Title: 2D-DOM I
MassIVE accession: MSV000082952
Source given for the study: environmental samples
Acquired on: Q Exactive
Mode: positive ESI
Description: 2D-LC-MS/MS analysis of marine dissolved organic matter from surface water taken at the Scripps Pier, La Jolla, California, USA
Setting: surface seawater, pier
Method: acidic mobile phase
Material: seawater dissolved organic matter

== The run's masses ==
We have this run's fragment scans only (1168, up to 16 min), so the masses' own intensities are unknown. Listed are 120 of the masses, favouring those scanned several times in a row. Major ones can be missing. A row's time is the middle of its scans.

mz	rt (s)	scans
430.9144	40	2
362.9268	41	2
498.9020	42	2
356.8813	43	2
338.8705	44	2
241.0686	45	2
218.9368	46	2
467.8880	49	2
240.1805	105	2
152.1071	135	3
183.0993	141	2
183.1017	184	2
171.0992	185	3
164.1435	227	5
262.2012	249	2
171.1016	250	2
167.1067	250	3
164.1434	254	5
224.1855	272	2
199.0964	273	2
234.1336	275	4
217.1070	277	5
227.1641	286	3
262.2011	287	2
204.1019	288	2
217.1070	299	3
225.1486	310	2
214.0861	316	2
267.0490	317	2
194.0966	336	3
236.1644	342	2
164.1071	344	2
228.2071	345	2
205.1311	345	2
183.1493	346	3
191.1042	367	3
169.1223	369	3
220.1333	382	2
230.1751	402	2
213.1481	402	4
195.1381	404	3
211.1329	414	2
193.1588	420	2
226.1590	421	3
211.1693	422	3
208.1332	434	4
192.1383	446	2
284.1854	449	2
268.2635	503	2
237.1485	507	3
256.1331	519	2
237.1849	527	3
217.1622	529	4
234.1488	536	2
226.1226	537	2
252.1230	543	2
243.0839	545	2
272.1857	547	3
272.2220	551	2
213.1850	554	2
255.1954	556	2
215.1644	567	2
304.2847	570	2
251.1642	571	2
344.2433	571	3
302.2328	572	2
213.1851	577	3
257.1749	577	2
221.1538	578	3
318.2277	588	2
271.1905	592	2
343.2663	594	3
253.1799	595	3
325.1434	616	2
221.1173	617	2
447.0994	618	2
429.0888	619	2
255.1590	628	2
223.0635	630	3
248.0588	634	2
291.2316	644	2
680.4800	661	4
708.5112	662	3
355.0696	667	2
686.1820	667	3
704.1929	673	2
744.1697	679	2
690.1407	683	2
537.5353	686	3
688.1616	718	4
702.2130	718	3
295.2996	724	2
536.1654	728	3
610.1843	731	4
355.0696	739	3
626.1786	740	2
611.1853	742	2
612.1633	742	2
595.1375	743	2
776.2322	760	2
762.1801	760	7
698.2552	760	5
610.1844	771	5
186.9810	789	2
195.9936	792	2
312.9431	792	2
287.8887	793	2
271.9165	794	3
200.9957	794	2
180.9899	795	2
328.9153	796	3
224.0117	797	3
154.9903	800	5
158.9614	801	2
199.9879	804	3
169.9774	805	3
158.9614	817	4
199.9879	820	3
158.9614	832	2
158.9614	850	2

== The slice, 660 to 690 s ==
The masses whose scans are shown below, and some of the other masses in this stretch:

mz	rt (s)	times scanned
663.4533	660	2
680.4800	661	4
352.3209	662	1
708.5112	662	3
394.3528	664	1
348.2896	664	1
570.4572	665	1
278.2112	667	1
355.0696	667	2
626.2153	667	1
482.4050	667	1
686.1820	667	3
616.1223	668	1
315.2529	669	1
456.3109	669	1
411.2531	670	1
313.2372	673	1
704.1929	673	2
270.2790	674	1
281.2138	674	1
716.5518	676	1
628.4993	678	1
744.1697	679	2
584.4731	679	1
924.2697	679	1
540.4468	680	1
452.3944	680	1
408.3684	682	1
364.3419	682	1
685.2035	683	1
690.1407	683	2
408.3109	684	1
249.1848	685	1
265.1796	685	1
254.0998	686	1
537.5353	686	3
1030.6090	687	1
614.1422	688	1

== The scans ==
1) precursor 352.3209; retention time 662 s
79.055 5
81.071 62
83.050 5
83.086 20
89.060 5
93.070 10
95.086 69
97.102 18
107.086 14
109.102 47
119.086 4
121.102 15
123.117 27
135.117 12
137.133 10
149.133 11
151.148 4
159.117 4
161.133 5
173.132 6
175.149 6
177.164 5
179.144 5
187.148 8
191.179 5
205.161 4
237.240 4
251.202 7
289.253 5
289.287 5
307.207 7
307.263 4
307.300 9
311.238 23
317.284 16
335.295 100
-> Tentatively the lipid FA 22:3 (C22H38O2, [M+NH4]+). Confidence 0.54.
Peak formulas, by exact mass:
335.295: C22H39O2+ (loss of NH3)
317.284: C22H37O+ (loss of H2O + NH3)
307.300: C21H39O+ (loss of CH3NO)
289.253: C20H33O+
251.202: C16H27O2+
187.148: C14H19+
179.144: C12H19O+
177.164: C13H21+
175.149: C13H19+
173.132: C13H17+
161.133: C12H17+
159.117: C12H15+
151.148: C11H19+
149.133: C11H17+
137.133: C10H17+
135.117: C10H15+
123.117: C9H15+
121.102: C9H13+
119.086: C9H11+
109.102: C8H13+
107.086: C8H11+
97.102: C7H13+
95.086: C7H11+
93.070: C7H9+
83.086: C6H11+
83.050: C5H7O+
81.071: C6H9+
79.055: C6H7+

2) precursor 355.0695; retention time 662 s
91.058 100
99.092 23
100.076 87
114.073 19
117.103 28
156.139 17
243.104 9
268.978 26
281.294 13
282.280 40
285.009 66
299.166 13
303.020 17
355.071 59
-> Fragments with one fitting formula: 117.103 C5H13N2O+, 100.076 C5H10NO+, 99.092 C5H11N2+.

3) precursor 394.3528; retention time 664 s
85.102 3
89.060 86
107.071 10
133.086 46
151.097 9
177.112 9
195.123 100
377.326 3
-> Ion C21H48NO5+, likely [M+NH4]+ of C21H44O5; structure open. Confidence 0.98. Class: Organooxygen compounds.
Possible structures for C21H44O5 [M+NH4]+ (probability):
2-[2-[2-(2-tridecoxyethoxy)ethoxy]ethoxy]ethanol, CCCCCCCCCCCCCOCCOCCOCCOCCO 13%
2-[2-[2-(2-tridecan-7-yloxyethoxy)ethoxy]ethoxy]ethanol, CCCCCCC(CCCCCC)OCCOCCOCCOCCO 6%
CCCCCCCCCCCC(C)OCCOCCOCCOCCO (in silico) 4%
something else 77%
Peak formulas, by exact mass:
195.123: C8H19O5+
151.097: C6H15O4+
107.071: C4H11O3+

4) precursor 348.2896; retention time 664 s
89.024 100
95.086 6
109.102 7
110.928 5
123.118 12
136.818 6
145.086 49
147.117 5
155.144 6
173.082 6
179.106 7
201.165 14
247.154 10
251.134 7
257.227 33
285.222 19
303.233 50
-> Ion formula probably C22H38NO2+.

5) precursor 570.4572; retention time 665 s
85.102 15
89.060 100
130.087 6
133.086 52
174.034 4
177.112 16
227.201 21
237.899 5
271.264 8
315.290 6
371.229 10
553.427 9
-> Ion C29H64NO9+, likely [M+NH4]+ of C29H60O9; structure open. Confidence 0.95.
Peak formulas, by exact mass:
371.229: C16H35O9+
271.264: C17H35O2+
227.201: C14H27O2+
177.112: C8H17O4+
133.086: C6H13O3+
89.060: C4H9O2+
85.102: C6H13+

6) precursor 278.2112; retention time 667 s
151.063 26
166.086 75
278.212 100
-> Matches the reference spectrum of 2-Ethylhexyl 4-(dimethylamino)benzoate. Formula C17H27NO2, ion [M+H]+, structure CCCCC(CC)COC(=O)c1ccc(N(C)C)cc1. Alternative with the same formula: Terbucarb (CNC(=O)Oc1c(C(C)(C)C)cc(C)cc1C(C)(C)C).
Peak formulas, by exact mass:
278.212: C17H28NO2+ precursor
166.086: C9H12NO2+
151.063: C8H9NO2+•

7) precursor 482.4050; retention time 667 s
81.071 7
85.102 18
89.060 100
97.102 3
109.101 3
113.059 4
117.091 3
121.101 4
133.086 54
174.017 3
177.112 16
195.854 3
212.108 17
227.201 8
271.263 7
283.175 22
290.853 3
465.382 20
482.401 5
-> Ion C25H56NO7+, likely [M+NH4]+ of C25H52O7; structure open. Confidence 0.95.
Peak formulas, by exact mass:
482.401: C25H56NO7+ precursor
465.382: C25H53O7+ (loss of NH3)
283.175: C12H27O7+
227.201: C14H27O2+
85.102: C6H13+
81.071: C6H9+

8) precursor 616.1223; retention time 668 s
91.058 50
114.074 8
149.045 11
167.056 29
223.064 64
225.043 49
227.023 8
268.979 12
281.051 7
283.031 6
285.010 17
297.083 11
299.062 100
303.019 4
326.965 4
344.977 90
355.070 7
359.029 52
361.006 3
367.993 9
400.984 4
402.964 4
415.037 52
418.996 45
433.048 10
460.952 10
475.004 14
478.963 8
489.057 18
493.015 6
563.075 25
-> Reads as siloxane background ion. Confidence 0.95.

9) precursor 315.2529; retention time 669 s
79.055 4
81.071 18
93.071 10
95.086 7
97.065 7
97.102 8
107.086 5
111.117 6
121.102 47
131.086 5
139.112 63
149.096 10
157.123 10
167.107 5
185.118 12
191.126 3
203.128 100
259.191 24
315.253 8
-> Neutral formula C18H34O4 ([M+H]+); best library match Dibutyl sebacate, SMILES CCCCOC(=O)CCCCCCCCC(=O)OCCCC.
Peak formulas, by exact mass:
315.253: C18H35O4+ precursor
259.191: C14H27O4+ (loss of C4H8)
203.128: C10H19O4+
185.118: C10H17O3+
167.107: C10H15O2+
157.123: C9H17O2+
149.096: C10H13O+
139.112: C9H15O+
131.086: C10H11+
121.102: C9H13+
111.117: C8H15+
107.086: C8H11+
97.102: C7H13+
97.065: C6H9O+
95.086: C7H11+
93.071: C7H9+
81.071: C6H9+
79.055: C6H7+

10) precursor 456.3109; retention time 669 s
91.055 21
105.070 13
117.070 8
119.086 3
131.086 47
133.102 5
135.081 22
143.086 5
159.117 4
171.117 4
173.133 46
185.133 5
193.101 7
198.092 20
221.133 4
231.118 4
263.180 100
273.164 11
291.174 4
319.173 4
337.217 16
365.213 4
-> The ion is C28H42NO4+. Confidence 0.97.
Peak formulas, by exact mass:
337.217: C23H29O2+
263.180: C20H23+
221.133: C17H17+
198.092: C13H12NO+
193.101: C15H13+
185.133: C14H17+
173.133: C13H17+
171.117: C13H15+
159.117: C12H15+
143.086: C11H11+
135.081: C9H11O+
133.102: C10H13+
131.086: C10H11+
117.070: C9H9+
105.070: C8H9+
91.055: C7H7+

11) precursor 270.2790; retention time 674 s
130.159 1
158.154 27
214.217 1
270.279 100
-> Ion C17H36NO+, likely [M+H]+ of C17H35NO; structure open. Confidence 0.84.
Possible structures for C17H35NO [M+H]+ (probability):
7-methyl-N-octyloctanamide, CCCCCCCCNC(=O)CCCCCC(C)C 28%
N-octylnonanamide, CCCCCCCCNC(=O)CCCCCCCC 16%
something else 56%
Peak formulas, by exact mass:
270.279: C17H36NO+ precursor
158.154: C9H20NO+
130.159: C8H20N+

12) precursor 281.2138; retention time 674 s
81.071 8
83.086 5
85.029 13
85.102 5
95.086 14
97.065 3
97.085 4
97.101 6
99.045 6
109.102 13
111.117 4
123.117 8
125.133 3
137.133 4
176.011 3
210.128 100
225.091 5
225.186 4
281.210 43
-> Fragments with one fitting formula: 99.045 C5H7O2+, 95.086 C7H11+, 85.102 C6H13+, 83.086 C6H11+, 81.071 C6H9+.

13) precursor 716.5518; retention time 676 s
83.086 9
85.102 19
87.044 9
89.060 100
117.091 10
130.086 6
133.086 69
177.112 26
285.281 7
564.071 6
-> Tentatively CCCCCCCCCCCCCCOCCOCCOCCOCCOCCOCCOCCOCCOCCOCCOCCO or a related isomer (C36H74O12, [M+NH4]+). Confidence 0.54.
Peak formulas, by exact mass:
177.112: C8H17O4+
133.086: C6H13O3+
117.091: C6H13O2+
89.060: C4H9O2+
87.044: C4H7O2+
85.102: C6H13+
83.086: C6H11+

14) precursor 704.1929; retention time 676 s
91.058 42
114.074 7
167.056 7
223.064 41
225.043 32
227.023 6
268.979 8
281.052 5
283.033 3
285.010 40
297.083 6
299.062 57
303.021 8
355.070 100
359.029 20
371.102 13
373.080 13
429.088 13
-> Reads as siloxane background ion. Confidence 0.95.

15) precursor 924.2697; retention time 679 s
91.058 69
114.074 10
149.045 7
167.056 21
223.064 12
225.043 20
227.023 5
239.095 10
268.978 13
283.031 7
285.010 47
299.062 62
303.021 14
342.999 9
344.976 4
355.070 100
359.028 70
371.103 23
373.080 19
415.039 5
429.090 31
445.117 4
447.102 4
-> Reads as siloxane background ion. Confidence 0.95.

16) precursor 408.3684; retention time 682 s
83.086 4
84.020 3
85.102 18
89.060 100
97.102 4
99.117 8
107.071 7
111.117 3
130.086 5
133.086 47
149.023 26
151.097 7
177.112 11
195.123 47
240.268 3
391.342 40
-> Tentatively 2-[2-[2-(2-tetradecoxyethoxy)ethoxy]ethoxy]ethanol, CCCCCCCCCCCCCCOCCOCCOCCOCCO or a related isomer (C22H46O5, [M+NH4]+). Confidence 0.67.
Peak formulas, by exact mass:
391.342: C22H47O5+ (loss of NH3)
195.123: C8H19O5+
151.097: C6H15O4+
107.071: C4H11O3+
99.117: C7H15+
85.102: C6H13+
83.086: C6H11+

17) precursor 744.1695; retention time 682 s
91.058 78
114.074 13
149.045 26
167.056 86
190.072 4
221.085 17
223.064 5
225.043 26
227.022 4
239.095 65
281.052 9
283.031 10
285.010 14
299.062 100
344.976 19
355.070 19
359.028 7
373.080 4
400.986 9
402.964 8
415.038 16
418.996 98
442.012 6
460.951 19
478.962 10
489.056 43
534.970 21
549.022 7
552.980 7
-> Reads as siloxane background ion. Confidence 0.95.

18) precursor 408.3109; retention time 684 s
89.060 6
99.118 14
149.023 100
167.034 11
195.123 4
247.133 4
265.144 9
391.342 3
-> Ion C24H42NO4+, likely [M+NH4]+ of C24H38O4; structure open. Confidence 0.86.
Peak formulas, by exact mass:
265.144: C15H21O4+
167.034: C8H7O4+
149.023: C8H5O3+
99.118: C7H15+

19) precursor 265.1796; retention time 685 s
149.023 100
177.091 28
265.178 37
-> Ion formula probably C16H25O3+. Some main peaks are unassigned, so the spectrum may be mixed.

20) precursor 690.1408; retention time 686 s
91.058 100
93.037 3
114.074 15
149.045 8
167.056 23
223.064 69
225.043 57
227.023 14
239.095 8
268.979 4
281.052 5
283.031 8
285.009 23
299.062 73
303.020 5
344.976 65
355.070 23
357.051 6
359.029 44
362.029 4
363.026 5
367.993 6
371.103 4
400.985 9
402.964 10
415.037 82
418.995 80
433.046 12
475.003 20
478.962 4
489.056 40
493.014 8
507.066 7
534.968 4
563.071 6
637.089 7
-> Reads as siloxane background ion. Confidence 0.95.

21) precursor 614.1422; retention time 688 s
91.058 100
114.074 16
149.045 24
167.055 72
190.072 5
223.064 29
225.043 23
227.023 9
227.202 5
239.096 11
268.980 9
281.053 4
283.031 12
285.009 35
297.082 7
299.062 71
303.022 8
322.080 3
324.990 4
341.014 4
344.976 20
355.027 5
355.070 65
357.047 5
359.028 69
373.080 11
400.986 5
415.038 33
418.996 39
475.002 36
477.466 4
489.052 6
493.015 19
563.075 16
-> Reads as siloxane background ion. Confidence 0.95.

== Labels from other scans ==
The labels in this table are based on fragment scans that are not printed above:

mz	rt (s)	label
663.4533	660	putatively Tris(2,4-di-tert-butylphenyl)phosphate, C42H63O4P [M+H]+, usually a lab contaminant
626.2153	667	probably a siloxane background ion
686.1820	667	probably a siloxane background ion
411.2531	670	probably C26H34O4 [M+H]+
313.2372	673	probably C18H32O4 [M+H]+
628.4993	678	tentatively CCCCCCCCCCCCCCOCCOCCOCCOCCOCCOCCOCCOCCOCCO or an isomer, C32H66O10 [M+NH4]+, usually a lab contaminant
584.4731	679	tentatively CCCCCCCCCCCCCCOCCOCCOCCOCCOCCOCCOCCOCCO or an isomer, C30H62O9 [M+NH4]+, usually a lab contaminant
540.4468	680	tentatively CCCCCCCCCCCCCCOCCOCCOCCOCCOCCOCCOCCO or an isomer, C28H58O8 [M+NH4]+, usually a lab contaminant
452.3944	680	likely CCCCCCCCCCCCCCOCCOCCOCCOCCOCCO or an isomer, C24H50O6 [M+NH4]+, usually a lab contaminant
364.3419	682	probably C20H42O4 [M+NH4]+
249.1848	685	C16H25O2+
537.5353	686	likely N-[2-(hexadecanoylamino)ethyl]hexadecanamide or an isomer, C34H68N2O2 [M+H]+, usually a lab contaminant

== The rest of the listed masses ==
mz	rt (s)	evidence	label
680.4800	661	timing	probably [M+NH4]+ of the molecule that gives 663.4533 (putatively Tris(2,4-di-tert-butylphenyl)phosphate), usually a lab contaminant
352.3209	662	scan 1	tentatively FA 22:3, C22H38O2 [M+NH4]+
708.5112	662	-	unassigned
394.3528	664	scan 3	probably C21H44O5 [M+NH4]+
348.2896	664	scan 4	tentatively C22H38NO2+
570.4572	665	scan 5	probably C29H60O9 [M+NH4]+
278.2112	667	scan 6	putatively 2-Ethylhexyl 4-(dimethylamino)benzoate or an isomer, C17H27NO2 [M+H]+
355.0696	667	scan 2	unassigned
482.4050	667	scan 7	probably C25H52O7 [M+NH4]+
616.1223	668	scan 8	probably a siloxane background ion
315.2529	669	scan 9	putatively Dibutyl sebacate, C18H34O4 [M+H]+, usually a lab contaminant
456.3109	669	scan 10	C28H42NO4+
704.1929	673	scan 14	probably a siloxane background ion
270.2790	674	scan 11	probably C17H35NO [M+H]+
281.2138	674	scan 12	unassigned
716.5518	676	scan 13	tentatively CCCCCCCCCCCCCCOCCOCCOCCOCCOCCOCCOCCOCCOCCOCCOCCO or an isomer, C36H74O12 [M+NH4]+, usually a lab contaminant
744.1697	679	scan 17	probably a siloxane background ion
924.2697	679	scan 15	probably a siloxane background ion
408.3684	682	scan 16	tentatively 2-[2-[2-(2-tetradecoxyethoxy)ethoxy]ethoxy]ethanol or an isomer, C22H46O5 [M+NH4]+, usually a lab contaminant
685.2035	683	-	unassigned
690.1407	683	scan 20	probably a siloxane background ion
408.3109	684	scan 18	probably C24H38O4 [M+NH4]+
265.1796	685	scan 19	tentatively C16H25O3+ (the spectrum may be mixed)
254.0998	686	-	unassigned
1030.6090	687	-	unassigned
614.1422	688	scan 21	probably a siloxane background ion

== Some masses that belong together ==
- At 660 s, 2 masses probably come from one molecule, putatively Tris(2,4-di-tert-butylphenyl)phosphate (C42H63O4P), usually a lab contaminant: 663.4533 [M+H]+ and 680.4800 [M+NH4]+.